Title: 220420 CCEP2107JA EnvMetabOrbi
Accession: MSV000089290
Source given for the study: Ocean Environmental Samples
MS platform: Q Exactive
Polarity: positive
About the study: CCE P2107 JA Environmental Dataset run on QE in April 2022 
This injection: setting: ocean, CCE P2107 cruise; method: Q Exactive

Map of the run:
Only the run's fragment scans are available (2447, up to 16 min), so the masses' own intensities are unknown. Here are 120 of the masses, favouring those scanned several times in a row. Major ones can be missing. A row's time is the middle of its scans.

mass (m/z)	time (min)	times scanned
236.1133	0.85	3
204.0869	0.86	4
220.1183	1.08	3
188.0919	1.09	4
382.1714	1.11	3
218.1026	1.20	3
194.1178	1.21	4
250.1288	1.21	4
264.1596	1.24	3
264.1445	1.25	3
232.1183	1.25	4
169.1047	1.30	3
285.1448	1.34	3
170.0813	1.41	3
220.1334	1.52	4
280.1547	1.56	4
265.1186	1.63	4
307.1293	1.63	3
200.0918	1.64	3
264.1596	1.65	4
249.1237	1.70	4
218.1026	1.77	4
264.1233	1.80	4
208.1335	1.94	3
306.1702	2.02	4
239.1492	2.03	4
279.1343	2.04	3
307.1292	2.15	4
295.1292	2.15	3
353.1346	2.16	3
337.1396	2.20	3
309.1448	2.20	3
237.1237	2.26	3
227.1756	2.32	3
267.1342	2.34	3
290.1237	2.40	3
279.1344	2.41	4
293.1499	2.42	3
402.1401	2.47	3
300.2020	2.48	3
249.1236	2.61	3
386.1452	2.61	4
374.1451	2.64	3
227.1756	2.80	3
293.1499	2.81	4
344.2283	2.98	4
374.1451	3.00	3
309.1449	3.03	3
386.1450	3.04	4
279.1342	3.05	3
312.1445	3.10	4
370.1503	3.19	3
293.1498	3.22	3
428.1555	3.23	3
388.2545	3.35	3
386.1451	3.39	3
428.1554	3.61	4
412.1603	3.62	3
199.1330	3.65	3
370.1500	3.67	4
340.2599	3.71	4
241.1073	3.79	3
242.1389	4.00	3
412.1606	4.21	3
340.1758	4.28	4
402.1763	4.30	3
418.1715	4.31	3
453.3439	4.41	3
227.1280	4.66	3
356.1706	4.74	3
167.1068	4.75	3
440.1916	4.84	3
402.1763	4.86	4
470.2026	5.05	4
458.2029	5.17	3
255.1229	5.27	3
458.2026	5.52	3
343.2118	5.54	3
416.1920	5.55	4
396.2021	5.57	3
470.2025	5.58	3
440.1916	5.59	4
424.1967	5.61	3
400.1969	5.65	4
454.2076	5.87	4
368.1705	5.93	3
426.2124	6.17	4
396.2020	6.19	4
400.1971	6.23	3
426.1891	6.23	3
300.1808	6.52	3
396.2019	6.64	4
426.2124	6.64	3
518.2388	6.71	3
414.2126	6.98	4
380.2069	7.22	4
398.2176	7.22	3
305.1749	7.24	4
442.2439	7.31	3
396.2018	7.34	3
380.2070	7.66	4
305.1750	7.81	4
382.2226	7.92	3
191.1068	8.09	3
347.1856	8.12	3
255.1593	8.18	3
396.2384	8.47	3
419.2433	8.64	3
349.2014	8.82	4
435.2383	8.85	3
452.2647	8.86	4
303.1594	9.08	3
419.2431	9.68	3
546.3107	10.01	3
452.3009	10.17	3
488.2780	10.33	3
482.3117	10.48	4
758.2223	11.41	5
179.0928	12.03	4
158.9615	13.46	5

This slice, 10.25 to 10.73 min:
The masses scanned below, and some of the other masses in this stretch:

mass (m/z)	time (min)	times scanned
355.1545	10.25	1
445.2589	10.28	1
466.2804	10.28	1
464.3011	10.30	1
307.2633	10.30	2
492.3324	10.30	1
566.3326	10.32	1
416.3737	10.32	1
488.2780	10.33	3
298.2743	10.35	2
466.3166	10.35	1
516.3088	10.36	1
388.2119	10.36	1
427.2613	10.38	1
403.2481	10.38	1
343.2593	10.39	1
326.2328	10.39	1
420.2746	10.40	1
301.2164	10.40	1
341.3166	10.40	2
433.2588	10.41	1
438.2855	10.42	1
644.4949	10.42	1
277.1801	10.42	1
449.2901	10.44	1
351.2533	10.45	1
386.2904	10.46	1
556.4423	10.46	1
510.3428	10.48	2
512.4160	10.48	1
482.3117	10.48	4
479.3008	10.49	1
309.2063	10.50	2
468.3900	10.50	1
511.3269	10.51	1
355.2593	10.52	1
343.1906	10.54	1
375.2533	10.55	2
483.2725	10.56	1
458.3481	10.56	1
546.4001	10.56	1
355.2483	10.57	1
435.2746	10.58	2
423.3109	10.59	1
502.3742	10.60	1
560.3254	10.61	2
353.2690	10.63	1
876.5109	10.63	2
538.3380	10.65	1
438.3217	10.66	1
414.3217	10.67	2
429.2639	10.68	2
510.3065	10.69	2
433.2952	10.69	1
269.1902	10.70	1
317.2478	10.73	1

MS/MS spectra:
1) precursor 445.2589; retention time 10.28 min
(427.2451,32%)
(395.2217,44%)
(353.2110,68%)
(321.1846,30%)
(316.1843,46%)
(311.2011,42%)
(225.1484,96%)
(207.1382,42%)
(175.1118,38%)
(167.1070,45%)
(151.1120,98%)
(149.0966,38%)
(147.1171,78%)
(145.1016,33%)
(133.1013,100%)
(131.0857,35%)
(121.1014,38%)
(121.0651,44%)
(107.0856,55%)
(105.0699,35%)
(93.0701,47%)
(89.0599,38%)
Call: Composition C26H37O6+; not identified further.
Peak assignments:
- 93.0701 C7H9+
- 105.0699 C8H9+
- 107.0856 C8H11+
- 121.0651 C8H9O+
- 147.1171 C11H15+
- 151.1120 C10H15O+
- 167.1070 C10H15O2+
- 175.1118 C12H15O+
- 207.1382 C13H19O2+
- 225.1484 C13H21O3+
- 311.2011 C21H27O2+
- 353.2110 C23H29O3+ loss of C3H8O3
- 395.2217 C25H31O4+

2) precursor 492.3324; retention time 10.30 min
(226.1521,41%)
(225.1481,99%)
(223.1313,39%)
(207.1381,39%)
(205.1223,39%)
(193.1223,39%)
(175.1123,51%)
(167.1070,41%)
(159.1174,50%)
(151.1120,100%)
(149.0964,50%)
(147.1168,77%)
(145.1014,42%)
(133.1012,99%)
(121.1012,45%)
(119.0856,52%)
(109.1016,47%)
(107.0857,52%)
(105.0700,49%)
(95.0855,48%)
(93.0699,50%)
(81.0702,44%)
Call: C28H46NO6+; most likely C28H42O6 as [M+NH4]+. No structure assigned.
Possible structures for C28H42O6 [M+NH4]+ (probability):
- 0.10 Ambruticin, CCC1OC(C(C)=CC(C)C=CC2C(C)C2C=CC2OC(CC(=O)O)CC(O)C2O)CC=C1C
- 0.90 not listed
Peak assignments:
- 81.0702 C6H9+
- 93.0699 C7H9+
- 95.0855 C7H11+
- 105.0700 C8H9+
- 107.0857 C8H11+
- 109.1016 C8H13+
- 119.0856 C9H11+
- 147.1168 C11H15+
- 151.1120 C10H15O+
- 159.1174 C12H15+
- 167.1070 C10H15O2+
- 175.1123 C12H15O+
- 193.1223 C12H17O2+
- 205.1223 C13H17O2+
- 207.1381 C13H19O2+
- 225.1481 C13H21O3+

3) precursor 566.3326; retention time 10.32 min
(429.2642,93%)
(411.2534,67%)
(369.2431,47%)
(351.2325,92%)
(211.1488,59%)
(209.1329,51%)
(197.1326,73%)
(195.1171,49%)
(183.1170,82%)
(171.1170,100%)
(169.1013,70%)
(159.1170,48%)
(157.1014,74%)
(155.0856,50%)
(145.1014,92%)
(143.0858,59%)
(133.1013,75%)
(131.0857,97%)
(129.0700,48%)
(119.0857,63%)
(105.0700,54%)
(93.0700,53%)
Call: C30H48NO9+; most likely C30H44O9 as [M+NH4]+. No structure assigned.
Peak assignments:
- 93.0700 C7H9+
- 105.0700 C8H9+
- 119.0857 C9H11+
- 129.0700 C10H9+
- 143.0858 C11H11+
- 155.0856 C12H11+
- 157.1014 C12H13+
- 159.1170 C12H15+
- 169.1013 C13H13+
- 171.1170 C13H15+
- 183.1170 C14H15+
- 195.1171 C15H15+
- 197.1326 C15H17+
- 209.1329 C16H17+
- 211.1488 C16H19+
- 369.2431 C24H33O3+
- 429.2642 C26H37O5+

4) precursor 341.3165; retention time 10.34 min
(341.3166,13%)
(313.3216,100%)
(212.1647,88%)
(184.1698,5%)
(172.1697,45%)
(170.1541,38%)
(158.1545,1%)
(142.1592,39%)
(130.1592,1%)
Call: C20H41N2O2+; most likely C20H40N2O2 as [M+H]+. No structure assigned.
Peak assignments:
- 142.1592 C9H20N+
- 170.1541 C10H20NO+
- 172.1697 C10H22NO+
- 184.1698 C11H22NO+
- 212.1647 C12H22NO2+
- 313.3216 C19H41N2O+ loss of CO
- 341.3166 C20H41N2O2+ precursor

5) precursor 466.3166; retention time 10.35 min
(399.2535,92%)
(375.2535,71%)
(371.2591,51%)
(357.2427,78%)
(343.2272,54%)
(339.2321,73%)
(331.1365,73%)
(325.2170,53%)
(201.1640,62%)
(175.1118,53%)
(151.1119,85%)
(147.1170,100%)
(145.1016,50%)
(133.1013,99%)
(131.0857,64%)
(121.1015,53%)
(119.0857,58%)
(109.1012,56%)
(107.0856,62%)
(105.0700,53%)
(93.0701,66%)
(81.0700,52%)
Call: C26H44NO6+; most likely C26H40O6 as [M+NH4]+. No structure assigned.
Peak assignments:
- 81.0700 C6H9+
- 93.0701 C7H9+
- 105.0700 C8H9+
- 107.0856 C8H11+
- 109.1012 C8H13+
- 119.0857 C9H11+
- 147.1170 C11H15+
- 151.1119 C10H15O+
- 175.1118 C12H15O+
- 201.1640 C15H21+
- 339.2321 C23H31O2+
- 357.2427 C23H33O3+
- 371.2591 C24H35O3+
- 375.2535 C23H35O4+ loss of C3H9NO2
- 399.2535 C25H35O4+

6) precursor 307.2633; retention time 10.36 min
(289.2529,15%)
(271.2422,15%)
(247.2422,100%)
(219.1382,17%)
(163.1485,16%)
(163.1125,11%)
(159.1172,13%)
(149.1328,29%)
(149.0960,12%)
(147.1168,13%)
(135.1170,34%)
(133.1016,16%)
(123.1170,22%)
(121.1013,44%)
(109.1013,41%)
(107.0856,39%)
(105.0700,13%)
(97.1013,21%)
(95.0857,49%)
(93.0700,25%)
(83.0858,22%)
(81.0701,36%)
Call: Composition C20H35O2+; not identified further.
Peak assignments:
- 81.0701 C6H9+
- 83.0858 C6H11+
- 93.0700 C7H9+
- 95.0857 C7H11+
- 97.1013 C7H13+
- 105.0700 C8H9+
- 107.0856 C8H11+
- 109.1013 C8H13+
- 123.1170 C9H15+
- 135.1170 C10H15+
- 147.1168 C11H15+
- 149.1328 C11H17+
- 159.1172 C12H15+
- 163.1125 C11H15O+
- 163.1485 C12H19+
- 247.2422 C18H31+ loss of C2H4O2
- 271.2422 C20H31+ loss of 2 H2O
- 289.2529 C20H33O+ loss of H2O

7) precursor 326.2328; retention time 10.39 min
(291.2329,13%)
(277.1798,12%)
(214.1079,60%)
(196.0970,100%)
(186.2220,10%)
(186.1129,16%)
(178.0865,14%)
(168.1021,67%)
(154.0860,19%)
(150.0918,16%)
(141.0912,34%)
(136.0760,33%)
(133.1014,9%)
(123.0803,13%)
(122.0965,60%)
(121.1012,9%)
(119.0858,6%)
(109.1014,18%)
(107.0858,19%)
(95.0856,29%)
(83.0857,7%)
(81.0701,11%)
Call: Composition C18H32NO4+; not identified further.
Peak assignments:
- 81.0701 C6H9+
- 83.0857 C6H11+
- 95.0856 C7H11+
- 107.0858 C8H11+
- 109.1014 C8H13+
- 119.0858 C9H11+
- 122.0965 C8H12N+
- 123.0803 C8H11O+
- 136.0760 C8H10NO+
- 141.0912 C8H13O2+
- 150.0918 C9H12NO+
- 154.0860 C8H12NO2+
- 168.1021 C9H14NO2+
- 178.0865 C10H12NO2+
- 186.1129 C9H16NO3+
- 186.2220 C12H28N+
- 196.0970 C10H14NO3+
- 214.1079 C10H16NO4+
- 277.1798 C17H25O3+

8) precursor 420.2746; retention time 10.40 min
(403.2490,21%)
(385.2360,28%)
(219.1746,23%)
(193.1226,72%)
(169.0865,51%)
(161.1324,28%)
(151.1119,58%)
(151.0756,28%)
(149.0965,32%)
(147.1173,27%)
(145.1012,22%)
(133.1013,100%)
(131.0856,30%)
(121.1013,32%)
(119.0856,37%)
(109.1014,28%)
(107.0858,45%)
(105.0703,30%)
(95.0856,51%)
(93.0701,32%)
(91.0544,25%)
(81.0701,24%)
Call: C24H38NO5+; most likely C24H34O5 as [M+NH4]+. No structure assigned.
Peak assignments:
- 81.0701 C6H9+
- 91.0544 C7H7+
- 93.0701 C7H9+
- 95.0856 C7H11+
- 105.0703 C8H9+
- 107.0858 C8H11+
- 109.1014 C8H13+
- 119.0856 C9H11+
- 147.1173 C11H15+
- 151.0756 C9H11O2+
- 151.1119 C10H15O+
- 161.1324 C12H17+
- 169.0865 C9H13O3+
- 193.1226 C12H17O2+
- 219.1746 C15H23O+
- 403.2490 C24H35O5+ loss of NH3

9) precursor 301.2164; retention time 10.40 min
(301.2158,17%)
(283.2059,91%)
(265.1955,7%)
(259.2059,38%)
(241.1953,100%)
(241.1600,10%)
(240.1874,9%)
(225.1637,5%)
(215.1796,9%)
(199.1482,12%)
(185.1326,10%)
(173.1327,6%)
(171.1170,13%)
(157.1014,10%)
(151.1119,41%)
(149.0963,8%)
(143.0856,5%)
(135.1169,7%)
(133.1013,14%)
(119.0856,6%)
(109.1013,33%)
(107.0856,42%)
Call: Composition C20H29O2+; not identified further.
Peak assignments:
- 107.0856 C8H11+
- 109.1013 C8H13+
- 119.0856 C9H11+
- 135.1169 C10H15+
- 143.0856 C11H11+
- 151.1119 C10H15O+
- 157.1014 C12H13+
- 171.1170 C13H15+
- 173.1327 C13H17+
- 185.1326 C14H17+
- 199.1482 C15H19+
- 215.1796 C16H23+ loss of C4H6O2
- 225.1637 C17H21+ loss of C3H8O2
- 241.1600 C17H21O+ loss of C3H8O
- 241.1953 C18H25+ loss of C2H4O2
- 259.2059 C18H27O+ loss of C2H2O
- 265.1955 C20H25+ loss of 2 H2O
- 283.2059 C20H27O+ loss of H2O
- 301.2158 C20H29O2+ precursor

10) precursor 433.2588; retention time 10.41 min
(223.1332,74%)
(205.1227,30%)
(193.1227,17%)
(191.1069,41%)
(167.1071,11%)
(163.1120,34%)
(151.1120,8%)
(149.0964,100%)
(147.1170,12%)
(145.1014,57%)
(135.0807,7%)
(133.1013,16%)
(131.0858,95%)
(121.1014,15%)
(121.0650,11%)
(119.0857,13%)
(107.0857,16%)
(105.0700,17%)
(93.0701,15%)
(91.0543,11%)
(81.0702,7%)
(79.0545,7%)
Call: Composition C25H37O6+; not identified further.
Peak assignments:
- 79.0545 C6H7+
- 81.0702 C6H9+
- 91.0543 C7H7+
- 93.0701 C7H9+
- 105.0700 C8H9+
- 107.0857 C8H11+
- 119.0857 C9H11+
- 121.0650 C8H9O+
- 135.0807 C9H11O+
- 147.1170 C11H15+
- 151.1120 C10H15O+
- 163.1120 C11H15O+
- 167.1071 C10H15O2+
- 191.1069 C12H15O2+
- 193.1227 C12H17O2+
- 205.1227 C13H17O2+
- 223.1332 C13H19O3+

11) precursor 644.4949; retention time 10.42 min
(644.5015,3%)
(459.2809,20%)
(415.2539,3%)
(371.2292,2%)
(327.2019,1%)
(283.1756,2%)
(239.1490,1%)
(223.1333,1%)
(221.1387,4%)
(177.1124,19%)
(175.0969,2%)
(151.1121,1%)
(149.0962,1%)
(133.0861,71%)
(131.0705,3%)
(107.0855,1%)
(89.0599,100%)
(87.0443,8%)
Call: C32H70NO11+; most likely C32H66O11 as [M+NH4]+. No structure assigned.
Possible structures for C32H66O11 [M+NH4]+ (probability):
- 0.37 CCCCCCCCCCCCOCCOCCOCCOCCOCCOCCOCCOCCOCCOCCO
- 0.06 CC(C)CC(C)CC(CC(C)C)OCCOCCOCCOCCOCCOCCOCCOCCOCCOCCO
- 0.04 CCCCCCCCCCC(C)OCCOCCOCCOCCOCCOCCOCCOCCOCCOCCO (in silico)
- 0.53 not listed
Peak assignments:
- 87.0443 C4H7O2+
- 89.0599 C4H9O2+
- 177.1124 C8H17O4+
- 459.2809 C20H43O11+
- 644.5015 C32H70NO11+ precursor

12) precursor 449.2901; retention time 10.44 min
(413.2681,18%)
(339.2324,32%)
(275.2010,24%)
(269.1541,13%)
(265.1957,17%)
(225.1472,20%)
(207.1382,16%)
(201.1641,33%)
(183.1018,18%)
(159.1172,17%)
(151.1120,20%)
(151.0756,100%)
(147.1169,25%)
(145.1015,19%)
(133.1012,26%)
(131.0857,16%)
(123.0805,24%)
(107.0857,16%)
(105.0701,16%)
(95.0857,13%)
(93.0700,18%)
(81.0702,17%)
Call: Composition C26H41O6+; not identified further.
Peak assignments:
- 81.0702 C6H9+
- 93.0700 C7H9+
- 95.0857 C7H11+
- 105.0701 C8H9+
- 107.0857 C8H11+
- 123.0805 C8H11O+
- 147.1169 C11H15+
- 151.0756 C9H11O2+
- 151.1120 C10H15O+
- 159.1172 C12H15+
- 183.1018 C10H15O3+
- 201.1641 C15H21+
- 207.1382 C13H19O2+
- 275.2010 C18H27O2+
- 339.2324 C23H31O2+
- 413.2681 C26H37O4+ loss of 2 H2O

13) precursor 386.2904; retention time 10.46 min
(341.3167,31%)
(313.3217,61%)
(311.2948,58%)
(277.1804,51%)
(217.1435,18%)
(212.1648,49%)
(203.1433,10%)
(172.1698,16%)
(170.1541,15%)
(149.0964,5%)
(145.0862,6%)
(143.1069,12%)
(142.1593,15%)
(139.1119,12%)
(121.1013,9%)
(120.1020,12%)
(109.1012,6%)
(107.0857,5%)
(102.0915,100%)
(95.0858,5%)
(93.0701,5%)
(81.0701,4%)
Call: Composition C21H40NO5+; not identified further.
Peak assignments:
- 93.0701 C7H9+
- 95.0858 C7H11+
- 107.0857 C8H11+
- 109.1012 C8H13+
- 139.1119 C9H15O+
- 143.1069 C8H15O2+
- 170.1541 C10H20NO+
- 172.1698 C10H22NO+
- 203.1433 C14H19O+
- 212.1648 C12H22NO2+
- 217.1435 C11H21O4+
- 311.2948 C20H39O2+ loss of CHNO3

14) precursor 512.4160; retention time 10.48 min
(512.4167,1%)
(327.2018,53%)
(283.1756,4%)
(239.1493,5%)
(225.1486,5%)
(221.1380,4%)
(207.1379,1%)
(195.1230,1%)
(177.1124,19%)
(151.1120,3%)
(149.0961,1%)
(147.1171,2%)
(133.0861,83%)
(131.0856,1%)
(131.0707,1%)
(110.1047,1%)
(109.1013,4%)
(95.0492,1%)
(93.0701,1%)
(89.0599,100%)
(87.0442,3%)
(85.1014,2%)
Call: C26H58NO8+; most likely C26H54O8 as [M+NH4]+. No structure assigned.
Peak assignments:
- 89.0599 C4H9O2+
- 177.1124 C8H17O4+
- 225.1486 C13H21O3+
- 239.1493 C10H23O6+
- 283.1756 C12H27O7+
- 327.2018 C14H31O8+
- 512.4167 C26H58NO8+ precursor

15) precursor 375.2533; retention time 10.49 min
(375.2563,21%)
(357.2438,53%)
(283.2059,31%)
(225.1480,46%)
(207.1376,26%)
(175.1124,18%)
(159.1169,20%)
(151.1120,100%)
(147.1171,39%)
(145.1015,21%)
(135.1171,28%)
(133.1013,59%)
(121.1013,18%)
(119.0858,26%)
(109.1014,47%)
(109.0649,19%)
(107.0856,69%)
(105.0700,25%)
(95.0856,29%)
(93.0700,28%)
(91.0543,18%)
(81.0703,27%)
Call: Composition C23H35O4+; not identified further.
Peak assignments:
- 81.0703 C6H9+
- 91.0543 C7H7+
- 93.0700 C7H9+
- 95.0856 C7H11+
- 105.0700 C8H9+
- 107.0856 C8H11+
- 109.0649 C7H9O+
- 109.1014 C8H13+
- 119.0858 C9H11+
- 135.1171 C10H15+
- 147.1171 C11H15+
- 151.1120 C10H15O+
- 159.1169 C12H15+
- 175.1124 C12H15O+
- 207.1376 C13H19O2+
- 225.1480 C13H21O3+
- 283.2059 C20H27O+ loss of C3H8O3
- 357.2438 C23H33O3+ loss of H2O
- 375.2563 C23H35O4+ precursor

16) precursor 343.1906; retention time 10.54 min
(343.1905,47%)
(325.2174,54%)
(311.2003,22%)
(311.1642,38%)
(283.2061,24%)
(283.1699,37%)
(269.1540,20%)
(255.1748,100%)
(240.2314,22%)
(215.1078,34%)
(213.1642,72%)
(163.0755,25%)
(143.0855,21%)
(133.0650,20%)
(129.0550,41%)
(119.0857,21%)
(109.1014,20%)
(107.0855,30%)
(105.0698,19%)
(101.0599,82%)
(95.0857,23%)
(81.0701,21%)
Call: Composition C21H27O4+; not identified further.
Peak assignments:
- 81.0701 C6H9+
- 95.0857 C7H11+
- 101.0599 C5H9O2+
- 105.0698 C8H9+
- 107.0855 C8H11+
- 109.1014 C8H13+
- 119.0857 C9H11+
- 129.0550 C6H9O3+
- 133.0650 C9H9O+
- 143.0855 C11H11+
- 163.0755 C10H11O2+
- 213.1642 C16H21+
- 215.1078 C14H15O2+
- 255.1748 C18H23O+ loss of C3H4O3
- 269.1540 C18H21O2+ loss of C3H6O2
- 283.1699 C19H23O2+ loss of C2H4O2
- 311.1642 C20H23O3+ loss of CH4O
- 343.1905 C21H27O4+ precursor

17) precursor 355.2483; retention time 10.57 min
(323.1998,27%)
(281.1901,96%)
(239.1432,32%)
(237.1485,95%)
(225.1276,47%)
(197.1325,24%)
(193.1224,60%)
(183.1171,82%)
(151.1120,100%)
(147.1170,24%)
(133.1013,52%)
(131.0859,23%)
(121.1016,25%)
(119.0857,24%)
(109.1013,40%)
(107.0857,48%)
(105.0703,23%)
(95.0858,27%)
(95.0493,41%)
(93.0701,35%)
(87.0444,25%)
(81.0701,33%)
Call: C20H35O5+; most likely C20H34O5 as [M+H]+. No structure assigned.
Possible structures for C20H34O5 [M+H]+ (probability):
- 0.16 CCC=CCC1C(=O)CCC1CC(=O)OCCOCCOCCCC (in silico)
- 0.84 not listed
Peak assignments:
- 81.0701 C6H9+
- 87.0444 C4H7O2+
- 93.0701 C7H9+
- 95.0493 C6H7O+
- 95.0858 C7H11+
- 105.0703 C8H9+
- 107.0857 C8H11+
- 109.1013 C8H13+
- 119.0857 C9H11+
- 147.1170 C11H15+
- 151.1120 C10H15O+
- 183.1171 C14H15+
- 193.1224 C12H17O2+
- 237.1485 C14H21O3+
- 239.1432 C17H19O+

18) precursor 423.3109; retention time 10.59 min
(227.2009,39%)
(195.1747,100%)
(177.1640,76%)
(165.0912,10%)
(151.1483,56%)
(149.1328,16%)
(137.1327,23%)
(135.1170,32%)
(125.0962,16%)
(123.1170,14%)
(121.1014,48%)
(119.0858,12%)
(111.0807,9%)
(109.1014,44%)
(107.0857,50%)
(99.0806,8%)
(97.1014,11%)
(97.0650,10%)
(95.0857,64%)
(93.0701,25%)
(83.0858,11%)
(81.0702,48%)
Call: Composition C25H43O5+; not identified further.
Peak assignments:
- 81.0702 C6H9+
- 83.0858 C6H11+
- 93.0701 C7H9+
- 95.0857 C7H11+
- 97.0650 C6H9O+
- 97.1014 C7H13+
- 99.0806 C6H11O+
- 107.0857 C8H11+
- 109.1014 C8H13+
- 111.0807 C7H11O+
- 119.0858 C9H11+
- 123.1170 C9H15+
- 125.0962 C8H13O+
- 135.1170 C10H15+
- 137.1327 C10H17+
- 149.1328 C11H17+
- 151.1483 C11H19+
- 165.0912 C10H13O2+
- 177.1640 C13H21+
- 195.1747 C13H23O+
- 227.2009 C14H27O2+

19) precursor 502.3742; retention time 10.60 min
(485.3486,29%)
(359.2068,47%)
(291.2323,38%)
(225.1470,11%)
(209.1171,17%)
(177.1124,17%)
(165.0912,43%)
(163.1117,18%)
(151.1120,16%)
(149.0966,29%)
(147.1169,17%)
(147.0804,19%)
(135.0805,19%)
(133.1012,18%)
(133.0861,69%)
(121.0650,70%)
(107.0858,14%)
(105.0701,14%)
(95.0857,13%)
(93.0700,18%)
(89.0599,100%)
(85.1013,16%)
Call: Composition C27H52NO7+; not identified further.
Peak assignments:
- 85.1013 C6H13+
- 93.0700 C7H9+
- 95.0857 C7H11+
- 105.0701 C8H9+
- 107.0858 C8H11+
- 121.0650 C8H9O+
- 135.0805 C9H11O+
- 147.0804 C10H11O+
- 147.1169 C11H15+
- 151.1120 C10H15O+
- 163.1117 C11H15O+
- 165.0912 C10H13O2+
- 209.1171 C12H17O3+
- 359.2068 C18H31O7+
- 485.3486 C27H49O7+ loss of NH3

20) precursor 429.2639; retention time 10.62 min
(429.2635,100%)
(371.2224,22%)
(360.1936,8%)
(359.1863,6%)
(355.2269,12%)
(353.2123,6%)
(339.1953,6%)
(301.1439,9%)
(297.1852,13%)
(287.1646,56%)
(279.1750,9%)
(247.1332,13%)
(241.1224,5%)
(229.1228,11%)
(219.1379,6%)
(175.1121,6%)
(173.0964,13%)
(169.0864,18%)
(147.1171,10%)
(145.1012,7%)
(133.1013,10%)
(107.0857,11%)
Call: Composition C26H37O5+; not identified further.
Peak assignments:
- 107.0857 C8H11+
- 147.1171 C11H15+
- 169.0864 C9H13O3+
- 173.0964 C12H13O+
- 175.1121 C12H15O+
- 219.1379 C14H19O2+
- 229.1228 C15H17O2+
- 241.1224 C16H17O2+
- 247.1332 C15H19O3+
- 279.1750 C20H23O+
- 287.1646 C18H23O3+
- 297.1852 C20H25O2+
- 301.1439 C18H21O4+
- 339.1953 C22H27O3+ loss of C4H10O2
- 353.2123 C23H29O3+ loss of C3H8O2
- 355.2269 C23H31O3+ loss of C3H6O2
- 359.1863 C21H27O5+ loss of C5H10
- 360.1936 C21H28O5+•
- 371.2224 C23H31O4+ loss of C3H6O
- 429.2635 C26H37O5+ precursor

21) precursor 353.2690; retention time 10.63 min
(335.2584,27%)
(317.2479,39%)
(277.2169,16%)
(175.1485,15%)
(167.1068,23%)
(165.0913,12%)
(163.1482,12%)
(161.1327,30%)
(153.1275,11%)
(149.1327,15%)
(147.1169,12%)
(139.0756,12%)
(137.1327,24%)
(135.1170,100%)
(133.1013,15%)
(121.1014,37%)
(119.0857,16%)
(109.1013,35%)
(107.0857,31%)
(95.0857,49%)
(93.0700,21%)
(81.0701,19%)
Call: C21H37O4+; most likely C21H36O4 as [M+H]+. No structure assigned.
Peak assignments:
- 81.0701 C6H9+
- 93.0700 C7H9+
- 95.0857 C7H11+
- 107.0857 C8H11+
- 109.1013 C8H13+
- 119.0857 C9H11+
- 135.1170 C10H15+
- 137.1327 C10H17+
- 139.0756 C8H11O2+
- 147.1169 C11H15+
- 149.1327 C11H17+
- 153.1275 C10H17O+
- 161.1327 C12H17+
- 163.1482 C12H19+
- 165.0913 C10H13O2+
- 167.1068 C10H15O2+
- 175.1485 C13H19+
- 277.2169 C18H29O2+ loss of C3H8O2
- 317.2479 C21H33O2+ loss of 2 H2O
- 335.2584 C21H35O3+ loss of H2O

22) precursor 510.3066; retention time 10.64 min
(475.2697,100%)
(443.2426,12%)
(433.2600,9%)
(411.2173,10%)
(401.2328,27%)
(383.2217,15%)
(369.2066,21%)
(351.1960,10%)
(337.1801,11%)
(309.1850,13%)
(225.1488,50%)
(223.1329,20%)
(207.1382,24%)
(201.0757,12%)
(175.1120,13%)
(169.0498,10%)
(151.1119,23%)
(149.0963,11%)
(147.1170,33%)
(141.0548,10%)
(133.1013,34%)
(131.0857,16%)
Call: C27H44NO8+; most likely C27H40O8 as [M+NH4]+. No structure assigned.
Peak assignments:
- 141.0548 C7H9O3+
- 147.1170 C11H15+
- 151.1119 C10H15O+
- 169.0498 C8H9O4+
- 175.1120 C12H15O+
- 201.0757 C9H13O5+
- 207.1382 C13H19O2+
- 223.1329 C13H19O3+
- 225.1488 C13H21O3+
- 383.2217 C24H31O4+
- 401.2328 C24H33O5+
- 411.2173 C25H31O5+
- 433.2600 C25H37O6+ loss of C2H7NO2
- 443.2426 C26H35O6+
- 475.2697 C27H39O7+ loss of H2O + NH3

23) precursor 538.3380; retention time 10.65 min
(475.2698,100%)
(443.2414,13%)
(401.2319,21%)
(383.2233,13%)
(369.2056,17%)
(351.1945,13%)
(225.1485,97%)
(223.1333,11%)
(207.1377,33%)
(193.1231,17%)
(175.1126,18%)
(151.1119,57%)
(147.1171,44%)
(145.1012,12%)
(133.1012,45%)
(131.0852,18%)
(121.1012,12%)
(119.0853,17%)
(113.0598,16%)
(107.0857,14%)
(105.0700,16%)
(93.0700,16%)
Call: C29H48NO8+; most likely C29H44O8 as [M+NH4]+. No structure assigned.
Peak assignments:
- 93.0700 C7H9+
- 105.0700 C8H9+
- 107.0857 C8H11+
- 113.0598 C6H9O2+
- 119.0853 C9H11+
- 147.1171 C11H15+
- 151.1119 C10H15O+
- 175.1126 C12H15O+
- 193.1231 C12H17O2+
- 207.1377 C13H19O2+
- 223.1333 C13H19O3+
- 225.1485 C13H21O3+
- 475.2698 C27H39O7+

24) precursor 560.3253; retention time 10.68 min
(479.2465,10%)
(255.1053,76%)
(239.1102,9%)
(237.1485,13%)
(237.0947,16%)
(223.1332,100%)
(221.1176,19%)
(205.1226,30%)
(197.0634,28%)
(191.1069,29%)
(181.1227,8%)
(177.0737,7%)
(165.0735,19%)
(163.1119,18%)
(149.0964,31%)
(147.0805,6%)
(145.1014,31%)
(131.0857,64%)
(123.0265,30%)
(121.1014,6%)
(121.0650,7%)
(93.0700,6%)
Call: C28H50NO8S+; most likely C28H46O8S as [M+NH4]+. No structure assigned.
Peak assignments:
- 93.0700 C7H9+
- 121.0650 C8H9O+
- 123.0265 C7H7S+
- 147.0805 C10H11O+
- 163.1119 C11H15O+
- 165.0735 C10H13S+
- 177.0737 C11H13S+
- 181.1227 C11H17O2+
- 191.1069 C12H15O2+
- 197.0634 C10H13O2S+
- 205.1226 C13H17O2+
- 221.1176 C13H17O3+
- 223.1332 C13H19O3+
- 237.0947 C13H17O2S+
- 237.1485 C14H21O3+
- 239.1102 C13H19O2S+
- 255.1053 C13H19O3S+
- 479.2465 C26H39O6S+

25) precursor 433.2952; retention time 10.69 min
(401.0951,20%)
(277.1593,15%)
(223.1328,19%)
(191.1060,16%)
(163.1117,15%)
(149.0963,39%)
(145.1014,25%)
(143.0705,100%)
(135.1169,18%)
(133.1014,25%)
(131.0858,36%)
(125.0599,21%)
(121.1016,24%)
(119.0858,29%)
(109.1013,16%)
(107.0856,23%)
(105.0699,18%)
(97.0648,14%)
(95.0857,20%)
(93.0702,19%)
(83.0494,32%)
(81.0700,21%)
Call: Composition C26H41O5+; not identified further.
Peak assignments:
- 81.0700 C6H9+
- 83.0494 C5H7O+
- 93.0702 C7H9+
- 95.0857 C7H11+
- 97.0648 C6H9O+
- 105.0699 C8H9+
- 107.0856 C8H11+
- 109.1013 C8H13+
- 119.0858 C9H11+
- 125.0599 C7H9O2+
- 135.1169 C10H15+
- 143.0705 C7H11O3+
- 163.1117 C11H15O+
- 191.1060 C12H15O2+
- 223.1328 C13H19O3+

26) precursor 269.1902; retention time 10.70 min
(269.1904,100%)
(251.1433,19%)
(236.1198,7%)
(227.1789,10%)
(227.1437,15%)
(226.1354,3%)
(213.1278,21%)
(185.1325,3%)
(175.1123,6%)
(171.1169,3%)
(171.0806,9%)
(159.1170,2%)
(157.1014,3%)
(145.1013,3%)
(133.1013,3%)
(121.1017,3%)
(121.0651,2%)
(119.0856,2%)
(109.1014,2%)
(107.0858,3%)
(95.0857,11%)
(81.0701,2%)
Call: Composition C19H25O+; not identified further.
Peak assignments:
- 81.0701 C6H9+
- 95.0857 C7H11+
- 107.0858 C8H11+
- 109.1014 C8H13+
- 119.0856 C9H11+
- 121.0651 C8H9O+
- 157.1014 C12H13+
- 159.1170 C12H15+
- 171.0806 C12H11O+ loss of C7H14
- 171.1169 C13H15+ loss of C6H10O
- 175.1123 C12H15O+ loss of C7H10
- 185.1325 C14H17+ loss of C5H8O
- 213.1278 C15H17O+ loss of C4H8
- 226.1354 C16H18O+•
- 227.1437 C16H19O+ loss of C3H6
- 227.1789 C17H23+ loss of C2H2O
- 269.1904 C19H25O+ precursor

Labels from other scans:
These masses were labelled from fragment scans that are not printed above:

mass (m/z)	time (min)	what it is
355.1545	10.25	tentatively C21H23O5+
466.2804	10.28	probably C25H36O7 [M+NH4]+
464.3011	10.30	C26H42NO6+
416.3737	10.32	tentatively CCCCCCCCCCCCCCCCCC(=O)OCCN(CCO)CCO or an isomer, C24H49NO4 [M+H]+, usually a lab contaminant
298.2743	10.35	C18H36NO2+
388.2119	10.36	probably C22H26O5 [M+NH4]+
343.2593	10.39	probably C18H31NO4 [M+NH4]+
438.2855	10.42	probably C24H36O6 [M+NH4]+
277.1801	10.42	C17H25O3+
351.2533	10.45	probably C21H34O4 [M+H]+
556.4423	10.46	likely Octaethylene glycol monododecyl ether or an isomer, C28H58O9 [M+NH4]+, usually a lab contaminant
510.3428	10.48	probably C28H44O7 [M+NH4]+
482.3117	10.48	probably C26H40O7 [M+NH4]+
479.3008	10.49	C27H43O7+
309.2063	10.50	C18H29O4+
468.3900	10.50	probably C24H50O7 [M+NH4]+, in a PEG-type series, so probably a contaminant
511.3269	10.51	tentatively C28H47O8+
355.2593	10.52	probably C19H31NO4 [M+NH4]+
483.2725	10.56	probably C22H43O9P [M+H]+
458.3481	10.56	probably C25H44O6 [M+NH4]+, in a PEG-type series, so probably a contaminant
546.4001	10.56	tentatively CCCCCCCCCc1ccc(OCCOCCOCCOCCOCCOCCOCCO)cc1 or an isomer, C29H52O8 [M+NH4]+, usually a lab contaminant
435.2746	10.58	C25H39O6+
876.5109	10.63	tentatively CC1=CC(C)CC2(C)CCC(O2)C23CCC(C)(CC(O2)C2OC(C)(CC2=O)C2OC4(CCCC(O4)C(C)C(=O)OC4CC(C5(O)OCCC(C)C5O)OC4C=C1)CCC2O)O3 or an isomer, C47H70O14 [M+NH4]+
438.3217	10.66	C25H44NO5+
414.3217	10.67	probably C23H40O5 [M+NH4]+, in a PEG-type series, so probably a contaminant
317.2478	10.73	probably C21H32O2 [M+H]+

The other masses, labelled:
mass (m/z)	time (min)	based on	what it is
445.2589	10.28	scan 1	C26H37O6+
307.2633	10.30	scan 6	C20H35O2+
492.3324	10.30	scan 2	probably C28H42O6 [M+NH4]+
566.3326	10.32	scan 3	probably C30H44O9 [M+NH4]+
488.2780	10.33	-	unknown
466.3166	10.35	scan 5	probably C26H40O6 [M+NH4]+
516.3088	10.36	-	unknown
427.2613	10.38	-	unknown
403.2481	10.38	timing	probably [M+H-H2O]+ of the molecule that gives 438.2855 (C24H36O6)
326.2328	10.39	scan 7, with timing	probably [M+H]+ of the molecule that gives 343.2593 (C18H31NO4)
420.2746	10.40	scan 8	probably C24H34O5 [M+NH4]+
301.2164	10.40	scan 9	C20H29O2+
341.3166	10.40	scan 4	probably C20H40N2O2 [M+H]+
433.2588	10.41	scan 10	C25H37O6+
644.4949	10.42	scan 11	probably C32H66O11 [M+NH4]+, in a PEG-type series, so probably a contaminant
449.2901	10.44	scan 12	C26H41O6+
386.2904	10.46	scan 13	C21H40NO5+
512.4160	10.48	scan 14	probably C26H54O8 [M+NH4]+, in a PEG-type series, so probably a contaminant
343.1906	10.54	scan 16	C21H27O4+
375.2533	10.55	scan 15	C23H35O4+
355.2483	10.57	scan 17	probably C20H34O5 [M+H]+
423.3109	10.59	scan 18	C25H43O5+
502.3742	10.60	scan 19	C27H52NO7+, in a PEG-type series, so probably a contaminant
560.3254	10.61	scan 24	probably C28H46O8S [M+NH4]+
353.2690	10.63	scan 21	probably C21H36O4 [M+H]+
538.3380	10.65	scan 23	probably C29H44O8 [M+NH4]+
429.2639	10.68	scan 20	C26H37O5+
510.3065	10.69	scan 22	probably C27H40O8 [M+NH4]+
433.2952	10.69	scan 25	C26H41O5+
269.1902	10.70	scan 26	C19H25O+

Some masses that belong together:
- At 10.39 min, 2 masses probably come from one molecule, C18H31NO4: 343.2593 [M+NH4]+ and 326.2328 [M+H]+.
- At 10.42 min, 2 masses probably come from one molecule, C24H36O6: 438.2855 [M+NH4]+ and 403.2481 [M+H-H2O]+.